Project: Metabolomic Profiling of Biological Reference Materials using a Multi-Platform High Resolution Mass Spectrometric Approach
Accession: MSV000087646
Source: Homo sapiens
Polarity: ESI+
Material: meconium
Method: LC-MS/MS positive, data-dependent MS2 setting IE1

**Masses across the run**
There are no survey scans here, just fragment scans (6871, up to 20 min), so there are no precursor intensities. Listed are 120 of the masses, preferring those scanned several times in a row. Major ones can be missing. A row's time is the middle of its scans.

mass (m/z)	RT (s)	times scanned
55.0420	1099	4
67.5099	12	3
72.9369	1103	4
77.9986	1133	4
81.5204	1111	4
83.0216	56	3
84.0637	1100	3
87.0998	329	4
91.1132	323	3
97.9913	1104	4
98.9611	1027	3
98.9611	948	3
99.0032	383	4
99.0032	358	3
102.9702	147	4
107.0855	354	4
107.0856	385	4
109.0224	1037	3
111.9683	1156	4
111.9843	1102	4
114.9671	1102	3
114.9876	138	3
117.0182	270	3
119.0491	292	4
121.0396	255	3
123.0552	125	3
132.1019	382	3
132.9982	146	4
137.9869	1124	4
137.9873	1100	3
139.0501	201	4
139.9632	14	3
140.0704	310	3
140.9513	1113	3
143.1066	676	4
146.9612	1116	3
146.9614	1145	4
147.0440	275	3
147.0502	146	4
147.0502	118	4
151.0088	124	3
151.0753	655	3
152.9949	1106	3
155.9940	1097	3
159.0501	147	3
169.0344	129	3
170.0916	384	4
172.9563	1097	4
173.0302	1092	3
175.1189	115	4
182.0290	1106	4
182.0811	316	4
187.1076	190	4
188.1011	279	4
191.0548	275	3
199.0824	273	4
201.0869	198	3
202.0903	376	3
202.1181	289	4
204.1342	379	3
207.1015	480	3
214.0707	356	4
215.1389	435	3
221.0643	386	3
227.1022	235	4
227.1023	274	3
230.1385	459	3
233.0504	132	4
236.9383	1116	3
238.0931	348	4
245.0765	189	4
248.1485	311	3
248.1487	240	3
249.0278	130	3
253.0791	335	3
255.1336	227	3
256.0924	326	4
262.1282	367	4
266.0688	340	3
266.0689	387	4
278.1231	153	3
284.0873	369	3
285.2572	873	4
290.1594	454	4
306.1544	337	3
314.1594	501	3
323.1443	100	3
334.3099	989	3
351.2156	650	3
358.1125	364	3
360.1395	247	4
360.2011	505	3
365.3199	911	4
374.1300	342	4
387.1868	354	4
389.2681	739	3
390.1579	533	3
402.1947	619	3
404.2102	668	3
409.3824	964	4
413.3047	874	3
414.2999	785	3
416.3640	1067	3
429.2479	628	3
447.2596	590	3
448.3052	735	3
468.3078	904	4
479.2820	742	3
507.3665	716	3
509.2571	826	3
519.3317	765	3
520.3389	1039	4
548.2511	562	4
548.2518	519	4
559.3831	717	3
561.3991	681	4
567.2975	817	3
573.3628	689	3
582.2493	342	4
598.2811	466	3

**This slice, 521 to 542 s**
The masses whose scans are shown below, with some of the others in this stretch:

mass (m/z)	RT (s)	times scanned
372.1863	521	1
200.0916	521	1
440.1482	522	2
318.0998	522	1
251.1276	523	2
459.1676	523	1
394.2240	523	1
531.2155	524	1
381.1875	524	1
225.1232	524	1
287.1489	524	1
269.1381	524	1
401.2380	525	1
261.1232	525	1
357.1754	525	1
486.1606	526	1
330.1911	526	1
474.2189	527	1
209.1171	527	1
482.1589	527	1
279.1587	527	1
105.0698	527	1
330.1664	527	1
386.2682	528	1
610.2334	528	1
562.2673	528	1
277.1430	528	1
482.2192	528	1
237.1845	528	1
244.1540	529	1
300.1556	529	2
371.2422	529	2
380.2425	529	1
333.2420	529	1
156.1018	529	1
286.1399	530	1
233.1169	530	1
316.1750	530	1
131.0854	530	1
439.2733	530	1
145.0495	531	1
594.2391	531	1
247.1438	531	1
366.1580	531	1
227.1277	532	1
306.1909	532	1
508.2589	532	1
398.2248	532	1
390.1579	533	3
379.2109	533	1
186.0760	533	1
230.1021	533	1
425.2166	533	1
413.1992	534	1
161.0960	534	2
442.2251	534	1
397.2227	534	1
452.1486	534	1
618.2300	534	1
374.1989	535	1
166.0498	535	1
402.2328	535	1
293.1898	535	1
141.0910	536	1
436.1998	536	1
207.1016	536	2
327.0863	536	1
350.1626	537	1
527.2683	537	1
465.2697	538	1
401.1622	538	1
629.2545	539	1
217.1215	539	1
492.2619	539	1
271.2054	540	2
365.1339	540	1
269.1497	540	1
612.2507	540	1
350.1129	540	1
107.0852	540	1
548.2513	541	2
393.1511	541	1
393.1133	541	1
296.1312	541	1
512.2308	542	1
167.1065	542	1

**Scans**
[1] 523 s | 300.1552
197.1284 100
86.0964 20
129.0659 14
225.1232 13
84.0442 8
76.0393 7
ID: Likely formula C13H21N3O5 ([M+H]+, ion C13H22N3O5+).
Assigned peaks: m/z 225.1232 C11H17N2O3+ (C2H5NO2 lost); m/z 197.1284 C10H17N2O2+; m/z 129.0659 C5H9N2O2+; m/z 86.0964 C5H12N+; m/z 84.0442 C4H6NO+; m/z 76.0393 C2H6NO2+

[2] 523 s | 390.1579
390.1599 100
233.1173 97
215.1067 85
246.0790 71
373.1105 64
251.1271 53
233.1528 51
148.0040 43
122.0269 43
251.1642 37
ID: Best ion formula, uncertain: C17H28NO7S+.
Assigned peaks: m/z 390.1599 C17H28NO7S+ (precursor); m/z 251.1642 C15H23O3+; m/z 251.1271 C14H19O4+; m/z 246.0790 C10H16NO4S+; m/z 233.1528 C15H21O2+; m/z 233.1173 C14H17O3+; m/z 215.1067 C14H15O2+; m/z 122.0269 C3H8NO2S+

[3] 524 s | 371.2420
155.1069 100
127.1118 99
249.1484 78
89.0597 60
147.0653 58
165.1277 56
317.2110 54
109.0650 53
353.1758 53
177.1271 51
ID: Precursor loses 3 H2O to 317.2110. Low-mass fragments fit 165.1277 C11H17O+, 155.1069 C9H15O2+, 147.0653 C6H11O4+, 127.1118 C8H15O+, 109.0650 C7H9O+, 89.0597 C4H9O2+. Often a marker: 89.0597 (polyethylene glycol unit); isomers are possible.

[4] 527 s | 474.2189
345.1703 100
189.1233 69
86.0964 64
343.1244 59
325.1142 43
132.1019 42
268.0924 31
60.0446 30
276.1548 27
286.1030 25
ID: Best ion formula, uncertain: C19H32N5O9+.
Structure candidates for C19H31N5O9 [M+H]+, most likely first: CCC(C)C(NC(=O)CNC(=O)C(C)NC(=O)C(CC(=O)O)NC(=O)C(C)NC=O)C(=O)O (in silico) 7%; CC(C)CC(NC(=O)C(C)NC(=O)C(CC(=O)O)NC(=O)CNC(=O)CCC(=O)O)C(N)=O 3%; not listed 90%
Assigned peaks: m/z 343.1244 C13H19N4O7+; m/z 325.1142 C13H17N4O6+; m/z 286.1030 C11H16N3O6+; m/z 276.1548 C11H22N3O5+; m/z 268.0924 C11H14N3O5+; m/z 189.1233 C8H17N2O3+; m/z 132.1019 C6H14NO2+; m/z 86.0964 C5H12N+; m/z 60.0446 C2H6NO+

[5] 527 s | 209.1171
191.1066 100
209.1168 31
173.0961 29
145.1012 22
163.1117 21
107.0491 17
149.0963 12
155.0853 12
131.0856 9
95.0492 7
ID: The ion is C12H17O3+.
Assigned peaks: m/z 209.1168 C12H17O3+ (precursor); m/z 191.1066 C12H15O2+ (H2O lost); m/z 173.0961 C12H13O+ (2 H2O lost); m/z 163.1117 C11H15O+ (CH2O2 lost); m/z 155.0853 C12H11+ (3 H2O lost); m/z 149.0963 C10H13O+ (C2H4O2 lost); m/z 145.1012 C11H13+ (CH2O2 + H2O lost); m/z 131.0856 C10H11+ (C2H6O3 lost); m/z 107.0491 C7H7O+; m/z 95.0492 C6H7O+

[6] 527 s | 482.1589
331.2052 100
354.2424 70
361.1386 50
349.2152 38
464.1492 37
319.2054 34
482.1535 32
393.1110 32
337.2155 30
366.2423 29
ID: Precursor loses H2O to 464.1492.

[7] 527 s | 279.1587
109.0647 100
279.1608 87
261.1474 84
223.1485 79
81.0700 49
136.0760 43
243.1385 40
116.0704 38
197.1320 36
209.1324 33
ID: Precursor loses H2O to 261.1474, 2 H2O to 243.1385. Low-mass fragments fit 116.0704 C5H10NO2+, 109.0647 C7H9O+, 81.0700 C6H9+.

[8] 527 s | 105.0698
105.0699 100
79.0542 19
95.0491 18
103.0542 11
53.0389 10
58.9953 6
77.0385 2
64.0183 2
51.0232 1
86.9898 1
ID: The ion is C8H9+.

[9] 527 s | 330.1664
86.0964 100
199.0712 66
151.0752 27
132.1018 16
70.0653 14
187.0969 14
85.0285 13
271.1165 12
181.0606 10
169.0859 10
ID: Best ion formula, uncertain: C14H24N3O6+.
Assigned peaks: m/z 271.1165 C11H17N3O5+•; m/z 199.0712 C8H11N2O4+; m/z 187.0969 C9H15O4+; m/z 181.0606 C8H9N2O3+; m/z 169.0859 C9H13O3+; m/z 151.0752 C9H11O2+; m/z 132.1018 C6H14NO2+; m/z 86.0964 C5H12N+; m/z 85.0285 C4H5O2+; m/z 70.0653 C4H8N+

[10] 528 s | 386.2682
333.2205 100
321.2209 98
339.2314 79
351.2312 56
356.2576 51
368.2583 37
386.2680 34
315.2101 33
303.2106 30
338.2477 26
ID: The ion is C24H36NO3+. Class: Steroids and steroid derivatives.
Assigned peaks: m/z 386.2680 C24H36NO3+ (precursor); m/z 368.2583 C24H34NO2+ (H2O lost); m/z 356.2576 C23H34NO2+ (CH2O lost); m/z 351.2312 C24H31O2+ (H2O + NH3 lost); m/z 339.2314 C23H31O2+ (CH5NO lost); m/z 338.2477 C23H32NO+ (CH4O2 lost); m/z 333.2205 C24H29O+ (2 H2O + NH3 lost); m/z 321.2209 C23H29O+; m/z 315.2101 C24H27+; m/z 303.2106 C23H27+

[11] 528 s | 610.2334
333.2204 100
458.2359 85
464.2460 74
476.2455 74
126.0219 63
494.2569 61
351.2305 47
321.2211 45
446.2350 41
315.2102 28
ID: Likely formula C26H43NO11S2 ([M+H]+, ion C26H44NO11S2+). Class: Steroids and steroid derivatives.
Assigned peaks: m/z 476.2455 C23H40O8S+•; m/z 464.2460 C25H38NO5S+; m/z 446.2350 C25H36NO4S+; m/z 333.2204 C24H29O+; m/z 321.2211 C23H29O+; m/z 315.2102 C24H27+; m/z 126.0219 C2H8NO3S+

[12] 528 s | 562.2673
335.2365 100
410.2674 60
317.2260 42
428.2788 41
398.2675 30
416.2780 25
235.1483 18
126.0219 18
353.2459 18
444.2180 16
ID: Likely formula C26H43NO10S ([M+H]+, ion C26H44NO10S+). Class: Steroids and steroid derivatives.
Assigned peaks: m/z 444.2180 C22H36O7S+•; m/z 416.2780 C25H38NO4+; m/z 410.2674 C23H38O6+•; m/z 398.2675 C25H36NO3+; m/z 335.2365 C24H31O+; m/z 317.2260 C24H29+; m/z 235.1483 C18H19+; m/z 126.0219 C2H8NO3S+

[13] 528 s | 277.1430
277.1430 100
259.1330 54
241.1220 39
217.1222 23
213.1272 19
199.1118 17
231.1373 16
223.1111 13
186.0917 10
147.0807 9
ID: The ion is C16H21O4+.
Assigned peaks: m/z 277.1430 C16H21O4+ (precursor); m/z 259.1330 C16H19O3+ (H2O lost); m/z 241.1220 C16H17O2+ (2 H2O lost); m/z 231.1373 C15H19O2+ (CH2O2 lost); m/z 223.1111 C16H15O+ (3 H2O lost); m/z 217.1222 C14H17O2+ (C2H4O2 lost); m/z 213.1272 C15H17O+ (CH2O2 + H2O lost); m/z 199.1118 C14H15O+ (C2H6O3 lost); m/z 147.0807 C10H11O+

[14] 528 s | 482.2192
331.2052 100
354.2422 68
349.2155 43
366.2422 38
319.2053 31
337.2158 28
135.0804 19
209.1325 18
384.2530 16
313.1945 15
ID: Low-mass fragments fit 135.0804 C9H11O+.

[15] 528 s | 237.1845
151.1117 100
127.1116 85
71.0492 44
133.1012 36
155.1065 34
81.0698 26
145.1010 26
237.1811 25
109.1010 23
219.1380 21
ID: The ion is C15H25O2+.
Assigned peaks: m/z 155.1065 C9H15O2+ (C6H10 lost); m/z 151.1117 C10H15O+ (C5H10O lost); m/z 133.1012 C10H13+; m/z 127.1116 C8H15O+; m/z 109.1010 C8H13+; m/z 81.0698 C6H9+; m/z 71.0492 C4H7O+

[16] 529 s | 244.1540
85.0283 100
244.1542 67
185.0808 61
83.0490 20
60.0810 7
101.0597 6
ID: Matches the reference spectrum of CAR 5:1: C12H22NO4, ion [M]+.
Assigned peaks: m/z 244.1542 C12H22NO4+ (precursor); m/z 185.0808 C9H13O4+ (C3H9N lost); m/z 101.0597 C5H9O2+; m/z 85.0283 C4H5O2+; m/z 83.0490 C5H7O+; m/z 60.0810 C3H10N+

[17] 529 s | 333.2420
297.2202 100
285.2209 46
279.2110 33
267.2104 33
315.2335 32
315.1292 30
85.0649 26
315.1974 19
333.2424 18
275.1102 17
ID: The ion is C21H33O3+.
Assigned peaks: m/z 333.2424 C21H33O3+ (precursor); m/z 297.2202 C21H29O+ (2 H2O lost); m/z 285.2209 C20H29O+ (CH4O2 lost); m/z 279.2110 C21H27+ (3 H2O lost); m/z 267.2104 C20H27+; m/z 85.0649 C5H9O+

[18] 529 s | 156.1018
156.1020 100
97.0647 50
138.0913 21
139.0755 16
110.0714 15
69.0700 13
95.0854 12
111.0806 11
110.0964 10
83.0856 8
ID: Tentatively Bemegride, CCC1(C)CC(=O)NC(=O)C1 (C8H13NO2, [M+H]+).
Structure candidates for C8H13NO2 [M+H]+, most likely first: Bemegride, CCC1(C)CC(=O)NC(=O)C1 57%; 4-propan-2-ylpiperidine-2,6-dione, CC(C)C1CC(=O)NC(=O)C1 7%; 3-ethyl-4-methylpiperidine-2,6-dione, CCC1C(=O)NC(=O)CC1C 4%; 4,4-dimethylazepane-2,7-dione, CC1(C)CCC(=O)NC(=O)C1 3%; not listed 29%
Assigned peaks: m/z 156.1020 C8H14NO2+ (precursor); m/z 139.0755 C8H11O2+ (NH3 lost); m/z 138.0913 C8H12NO+ (H2O lost); m/z 111.0806 C7H11O+ (CH3NO lost); m/z 110.0964 C7H12N+ (CH2O2 lost); m/z 97.0647 C6H9O+ (C2H5NO lost); m/z 95.0854 C7H11+ (CH3NO2 lost); m/z 83.0856 C6H11+ (C2H3NO2 lost); m/z 69.0700 C5H9+ (C3H5NO2 lost)

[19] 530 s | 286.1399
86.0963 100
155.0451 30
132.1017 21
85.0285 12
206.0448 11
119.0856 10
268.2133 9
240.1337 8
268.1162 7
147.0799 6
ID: Likely formula C12H19N3O5 ([M+H]+, ion C12H20N3O5+). Class: Carboxylic acids and derivatives. A better scan would help confirm this.
Structure candidates for C12H19N3O5 [M+H]+, most likely first: CC(C)CC(NC(=O)CCC1NC(=O)NC1=O)C(=O)O 21%; not listed 79%
Assigned peaks: m/z 240.1337 C11H18N3O3+ (CH2O2 lost); m/z 155.0451 C6H7N2O3+; m/z 147.0799 C10H11O+; m/z 132.1017 C6H14NO2+; m/z 119.0856 C9H11+; m/z 86.0963 C5H12N+; m/z 85.0285 C4H5O2+

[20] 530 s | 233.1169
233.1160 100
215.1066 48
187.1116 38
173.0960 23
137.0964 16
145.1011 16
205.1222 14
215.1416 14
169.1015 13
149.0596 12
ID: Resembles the [M+H-2H2O]+ spectrum of artemisinin (CC1CCC2C(C)C(=O)OC3OC4(C)CCC1C32OO4, m/z 247.1329); the precursor differs by -CH2. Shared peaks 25, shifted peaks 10. That gives C14H17O3+. Treat the relationship as a lead only.
Assigned peaks: m/z 233.1160 C14H17O3+ (precursor); m/z 215.1066 C14H15O2+ (H2O lost); m/z 205.1222 C13H17O2+ (CO lost); m/z 187.1116 C13H15O+ (CH2O2 lost); m/z 173.0960 C12H13O+ (C2H4O2 lost); m/z 169.1015 C13H13+ (CH2O2 + H2O lost); m/z 145.1011 C11H13+ (C3H4O3 lost)

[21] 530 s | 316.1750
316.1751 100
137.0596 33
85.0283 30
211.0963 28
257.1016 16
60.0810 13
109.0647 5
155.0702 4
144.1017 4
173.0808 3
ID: Lipid: CAR 8:2;O2 (C15H25NO6, [M+H]+). The places of the oxygens and of any double bond are not determined.
Assigned peaks: m/z 316.1751 C15H26NO6+ (precursor); m/z 257.1016 C12H17O6+ (C3H9N lost); m/z 211.0963 C11H15O4+; m/z 173.0808 C8H13O4+; m/z 155.0702 C8H11O3+; m/z 144.1017 C7H14NO2+; m/z 137.0596 C8H9O2+; m/z 109.0647 C7H9O+; m/z 85.0283 C4H5O2+; m/z 60.0810 C3H10N+

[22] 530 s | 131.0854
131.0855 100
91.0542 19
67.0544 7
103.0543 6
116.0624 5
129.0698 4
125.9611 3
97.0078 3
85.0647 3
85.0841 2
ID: The ion is C10H11+.
Assigned peaks: m/z 131.0855 C10H11+ (precursor); m/z 116.0624 C9H8+•; m/z 103.0543 C8H7+ (C2H4 lost); m/z 91.0542 C7H7+ (C3H4 lost); m/z 67.0544 C5H7+ (C5H4 lost)

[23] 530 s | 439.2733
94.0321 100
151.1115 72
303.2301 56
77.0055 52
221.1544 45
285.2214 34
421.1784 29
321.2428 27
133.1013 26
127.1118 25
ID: Low-mass fragments fit 151.1115 C10H15O+, 133.1013 C10H13+, 127.1118 C8H15O+. Candidate ion formulas, none certain: C22H39N4O3S+ 0.21.

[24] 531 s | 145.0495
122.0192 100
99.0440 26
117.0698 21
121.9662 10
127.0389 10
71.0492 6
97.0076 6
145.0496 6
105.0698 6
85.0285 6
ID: The ion is C6H9O4+.

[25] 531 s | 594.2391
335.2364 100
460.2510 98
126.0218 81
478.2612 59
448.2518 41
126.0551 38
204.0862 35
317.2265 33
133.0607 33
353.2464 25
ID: Likely formula C26H43NO10S2 ([M+H]+, ion C26H44NO10S2+). Class: Steroids and steroid derivatives.
Assigned peaks: m/z 448.2518 C25H38NO4S+; m/z 353.2464 C24H33O2+; m/z 335.2364 C24H31O+; m/z 317.2265 C24H29+; m/z 204.0862 C8H14NO5+; m/z 126.0551 C6H8NO2+; m/z 126.0218 C2H8NO3S+

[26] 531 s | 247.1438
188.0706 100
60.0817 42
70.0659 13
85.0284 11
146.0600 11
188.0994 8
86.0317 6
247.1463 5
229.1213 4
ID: [M]+ of C14H19N2O2, probably Hypaphorine, C[N+](C)(C)C(Cc1c[nH]c2ccccc12)C(=O)O. Class: Carboxylic acids and derivatives.
Structure candidates for C14H19N2O2 [M]+, most likely first: Hypaphorine, C[N+](C)(C)C(Cc1c[nH]c2ccccc12)C(=O)O 86%; not listed 14%
Assigned peaks: m/z 247.1463 C14H19N2O2+ (precursor); m/z 188.0706 C11H10NO2+ (C3H9N lost); m/z 146.0600 C9H8NO+; m/z 85.0284 C4H5O2+; m/z 70.0659 C4H8N+; m/z 60.0817 C3H10N+ protonated trimethylamine

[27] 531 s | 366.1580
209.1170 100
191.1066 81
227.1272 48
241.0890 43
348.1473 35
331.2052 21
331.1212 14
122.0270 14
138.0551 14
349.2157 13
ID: The ion is C15H28NO7S+. Class: Carboxylic acids and derivatives.
Assigned peaks: m/z 348.1473 C15H26NO6S+ (H2O lost); m/z 331.1212 C15H23O6S+ (H2O + NH3 lost); m/z 241.0890 C12H17O3S+; m/z 227.1272 C12H19O4+; m/z 209.1170 C12H17O3+; m/z 191.1066 C12H15O2+; m/z 138.0551 C7H8NO2+; m/z 122.0270 C3H8NO2S+

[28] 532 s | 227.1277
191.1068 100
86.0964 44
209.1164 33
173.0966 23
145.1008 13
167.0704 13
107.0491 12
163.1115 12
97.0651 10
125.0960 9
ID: Precursor loses H2O to 209.1164, 2 H2O to 191.1068, 3 H2O to 173.0966, CH2O2 + H2O to 163.1115. Low-mass fragments fit 167.0704 C9H11O3+, 163.1115 C11H15O+, 125.0960 C8H13O+, 107.0491 C7H7O+, 97.0651 C6H9O+, 86.0964 C5H12N+. Often a marker: 86.0964 (leucine or isoleucine immonium); isomers are possible.

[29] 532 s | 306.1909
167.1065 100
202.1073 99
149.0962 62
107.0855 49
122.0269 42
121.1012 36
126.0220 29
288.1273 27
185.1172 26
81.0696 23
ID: Likely formula C14H27NO6 ([M+H]+, ion C14H28NO6+). A better scan would help confirm this.
Assigned peaks: m/z 202.1073 C9H16NO4+; m/z 185.1172 C10H17O3+; m/z 167.1065 C10H15O2+; m/z 149.0962 C10H13O+; m/z 121.1012 C9H13+; m/z 107.0855 C8H11+; m/z 81.0696 C6H9+

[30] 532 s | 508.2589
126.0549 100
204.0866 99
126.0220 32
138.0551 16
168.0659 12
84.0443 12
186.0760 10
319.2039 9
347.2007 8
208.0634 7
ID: Low-mass fragments fit 168.0659 C8H10NO3+, 138.0551 C7H8NO2+, 126.0549 C6H8NO2+, 84.0443 C4H6NO+.

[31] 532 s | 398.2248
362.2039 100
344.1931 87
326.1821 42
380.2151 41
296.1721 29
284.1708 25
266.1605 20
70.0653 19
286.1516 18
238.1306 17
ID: Precursor loses H2O to 380.2151, 2 H2O to 362.2039, 3 H2O to 344.1931. Low-mass fragments fit 70.0653 C4H8N+. Often a marker: 70.0653 (proline immonium); isomers are possible.

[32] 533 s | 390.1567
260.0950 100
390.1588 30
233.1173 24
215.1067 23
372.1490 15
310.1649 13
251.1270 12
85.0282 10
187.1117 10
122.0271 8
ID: Low-mass fragments fit 85.0282 C4H5O2+.

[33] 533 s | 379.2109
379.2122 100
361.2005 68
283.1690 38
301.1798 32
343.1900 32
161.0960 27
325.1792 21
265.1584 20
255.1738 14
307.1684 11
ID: The ion is C21H31O6+. Class: Steroids and steroid derivatives.
Assigned peaks: m/z 379.2122 C21H31O6+ (precursor); m/z 361.2005 C21H29O5+ (H2O lost); m/z 343.1900 C21H27O4+ (2 H2O lost); m/z 325.1792 C21H25O3+ (3 H2O lost); m/z 307.1684 C21H23O2+; m/z 301.1798 C19H25O3+ (C2H6O3 lost); m/z 283.1690 C19H23O2+; m/z 265.1584 C19H21O+; m/z 255.1738 C18H23O+; m/z 161.0960 C11H13O+

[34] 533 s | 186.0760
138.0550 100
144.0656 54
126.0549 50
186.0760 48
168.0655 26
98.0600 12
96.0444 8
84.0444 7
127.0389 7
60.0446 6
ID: The ion is C8H12NO4+. Class: Organooxygen compounds.
Assigned peaks: m/z 186.0760 C8H12NO4+ (precursor); m/z 168.0655 C8H10NO3+ (H2O lost); m/z 144.0656 C6H10NO3+ (C2H2O lost); m/z 138.0550 C7H8NO2+ (CH4O2 lost); m/z 127.0389 C6H7O3+ (C2H5NO lost); m/z 126.0549 C6H8NO2+ (C2H4O2 lost); m/z 98.0600 C5H8NO+ (C3H4O3 lost); m/z 96.0444 C5H6NO+ (C3H6O3 lost); m/z 84.0444 C4H6NO+; m/z 60.0446 C2H6NO+

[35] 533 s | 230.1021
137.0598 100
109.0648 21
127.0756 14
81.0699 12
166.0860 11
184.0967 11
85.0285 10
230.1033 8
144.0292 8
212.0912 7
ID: A weak lead: FA 8:2;O2 amide of glycine, C10H15NO5, [M+H]+.
Assigned peaks: m/z 230.1033 C10H16NO5+ (precursor); m/z 212.0912 C10H14NO4+ (H2O lost); m/z 184.0967 C9H14NO3+ (CH2O2 lost); m/z 166.0860 C9H12NO2+ (CH2O2 + H2O lost); m/z 144.0292 C5H6NO4+ (C5H10O lost); m/z 137.0598 C8H9O2+ (C2H7NO3 lost); m/z 127.0756 C7H11O2+; m/z 109.0648 C7H9O+; m/z 85.0285 C4H5O2+; m/z 81.0699 C6H9+

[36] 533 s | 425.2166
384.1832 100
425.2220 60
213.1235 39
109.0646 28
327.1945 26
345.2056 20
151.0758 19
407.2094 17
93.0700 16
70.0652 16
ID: Low-mass fragments fit 151.0758 C9H11O2+, 109.0646 C7H9O+, 93.0700 C7H9+, 70.0652 C4H8N+. Often a marker: 70.0652 (proline immonium); isomers are possible.

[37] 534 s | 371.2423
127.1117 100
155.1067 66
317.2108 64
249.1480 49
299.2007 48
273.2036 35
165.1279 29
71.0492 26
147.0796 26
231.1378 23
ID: Precursor loses 3 H2O to 317.2108. Low-mass fragments fit 165.1279 C11H17O+, 155.1067 C9H15O2+, 127.1117 C8H15O+, 71.0492 C4H7O+.

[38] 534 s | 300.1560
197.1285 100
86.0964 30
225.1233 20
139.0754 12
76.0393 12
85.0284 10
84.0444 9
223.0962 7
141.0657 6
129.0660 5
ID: The ion is C13H22N3O5+.
Assigned peaks: m/z 225.1233 C11H17N2O3+ (C2H5NO2 lost); m/z 223.0962 C12H15O4+ (CH7N3O lost); m/z 197.1285 C10H17N2O2+; m/z 141.0657 C6H9N2O2+; m/z 139.0754 C8H11O2+; m/z 129.0660 C5H9N2O2+; m/z 86.0964 C5H12N+; m/z 85.0284 C4H5O2+; m/z 84.0444 C4H6NO+; m/z 76.0393 C2H6NO2+

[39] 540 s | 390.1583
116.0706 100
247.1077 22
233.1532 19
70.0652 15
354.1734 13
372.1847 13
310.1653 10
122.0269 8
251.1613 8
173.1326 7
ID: Low-mass fragments fit 173.1326 C13H17+, 116.0706 C5H10NO2+, 70.0652 C4H8N+.

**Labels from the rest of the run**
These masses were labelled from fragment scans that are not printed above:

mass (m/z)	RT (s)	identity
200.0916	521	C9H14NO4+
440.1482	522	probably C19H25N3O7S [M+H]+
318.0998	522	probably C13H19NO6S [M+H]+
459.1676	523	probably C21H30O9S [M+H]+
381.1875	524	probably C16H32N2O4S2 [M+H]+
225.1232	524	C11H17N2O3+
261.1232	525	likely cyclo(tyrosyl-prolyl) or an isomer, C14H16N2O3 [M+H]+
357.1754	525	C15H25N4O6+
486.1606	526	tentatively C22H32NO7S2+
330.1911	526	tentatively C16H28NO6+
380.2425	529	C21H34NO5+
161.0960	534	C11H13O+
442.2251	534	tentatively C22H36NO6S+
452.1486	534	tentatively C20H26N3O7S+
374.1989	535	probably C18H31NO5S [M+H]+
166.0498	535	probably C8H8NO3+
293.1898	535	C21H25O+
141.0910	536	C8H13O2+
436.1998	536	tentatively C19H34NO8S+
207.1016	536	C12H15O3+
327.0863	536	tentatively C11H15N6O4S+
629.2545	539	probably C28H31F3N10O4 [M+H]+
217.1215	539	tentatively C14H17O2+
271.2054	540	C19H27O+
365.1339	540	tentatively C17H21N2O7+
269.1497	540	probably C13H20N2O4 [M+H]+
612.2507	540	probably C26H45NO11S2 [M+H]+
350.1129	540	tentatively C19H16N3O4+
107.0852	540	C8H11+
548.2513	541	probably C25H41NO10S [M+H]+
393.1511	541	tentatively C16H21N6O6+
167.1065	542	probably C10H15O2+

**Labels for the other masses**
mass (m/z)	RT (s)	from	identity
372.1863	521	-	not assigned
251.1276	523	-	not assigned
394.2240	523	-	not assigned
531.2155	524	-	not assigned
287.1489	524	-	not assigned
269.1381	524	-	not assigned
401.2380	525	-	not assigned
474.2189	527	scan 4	tentatively C19H32N5O9+
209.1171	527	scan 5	C12H17O3+
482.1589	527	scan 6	not assigned
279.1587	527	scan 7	not assigned
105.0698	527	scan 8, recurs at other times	probably C8H9+ (perhaps background, or a peak's tail)
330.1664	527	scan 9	tentatively C14H24N3O6+
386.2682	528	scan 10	C24H36NO3+
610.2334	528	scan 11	probably C26H43NO11S2 [M+H]+
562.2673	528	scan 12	probably C26H43NO10S [M+H]+
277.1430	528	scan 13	C16H21O4+
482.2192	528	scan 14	not assigned
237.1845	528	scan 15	C15H25O2+
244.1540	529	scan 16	putatively CAR 5:1, C12H22NO4 [M]+
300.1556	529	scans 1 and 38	probably C13H21N3O5 [M+H]+
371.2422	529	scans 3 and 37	not assigned
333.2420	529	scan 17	C21H33O3+
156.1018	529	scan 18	tentatively Bemegride, C8H13NO2 [M+H]+
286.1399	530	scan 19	probably C12H19N3O5 [M+H]+
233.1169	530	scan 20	C14H17O3+
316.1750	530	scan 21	CAR 8:2;O2, C15H25NO6 [M+H]+
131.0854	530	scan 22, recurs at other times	C10H11+ (perhaps background, or a peak's tail)
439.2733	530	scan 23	not assigned
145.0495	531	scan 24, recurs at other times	probably C6H9O4+ (perhaps background, or a peak's tail)
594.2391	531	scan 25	probably C26H43NO10S2 [M+H]+
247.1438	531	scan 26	likely Hypaphorine, C14H19N2O2 [M]+
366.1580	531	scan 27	C15H28NO7S+
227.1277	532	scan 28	not assigned
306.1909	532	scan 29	probably C14H27NO6 [M+H]+
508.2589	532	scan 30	not assigned
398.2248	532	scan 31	not assigned
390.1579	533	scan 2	tentatively C17H28NO7S+
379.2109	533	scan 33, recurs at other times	C21H31O6+ (perhaps background, or a peak's tail)
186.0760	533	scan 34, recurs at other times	C8H12NO4+ (perhaps background, or a peak's tail)
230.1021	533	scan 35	tentatively FA 8:2;O2 amide of glycine, C10H15NO5 [M+H]+
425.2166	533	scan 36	not assigned
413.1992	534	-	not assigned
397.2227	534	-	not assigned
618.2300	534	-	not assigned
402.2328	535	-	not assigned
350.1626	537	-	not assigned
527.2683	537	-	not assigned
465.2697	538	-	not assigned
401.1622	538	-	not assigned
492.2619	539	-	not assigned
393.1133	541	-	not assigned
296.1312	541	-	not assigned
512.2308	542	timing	probably [M+H-2H2O]+ of the molecule that gives 548.2513 (C25H41NO10S)

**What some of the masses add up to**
- At 541 s, 2 masses probably come from one molecule, C25H41NO10S: 548.2513 [M+H]+ and 512.2308 [M+H-2H2O]+.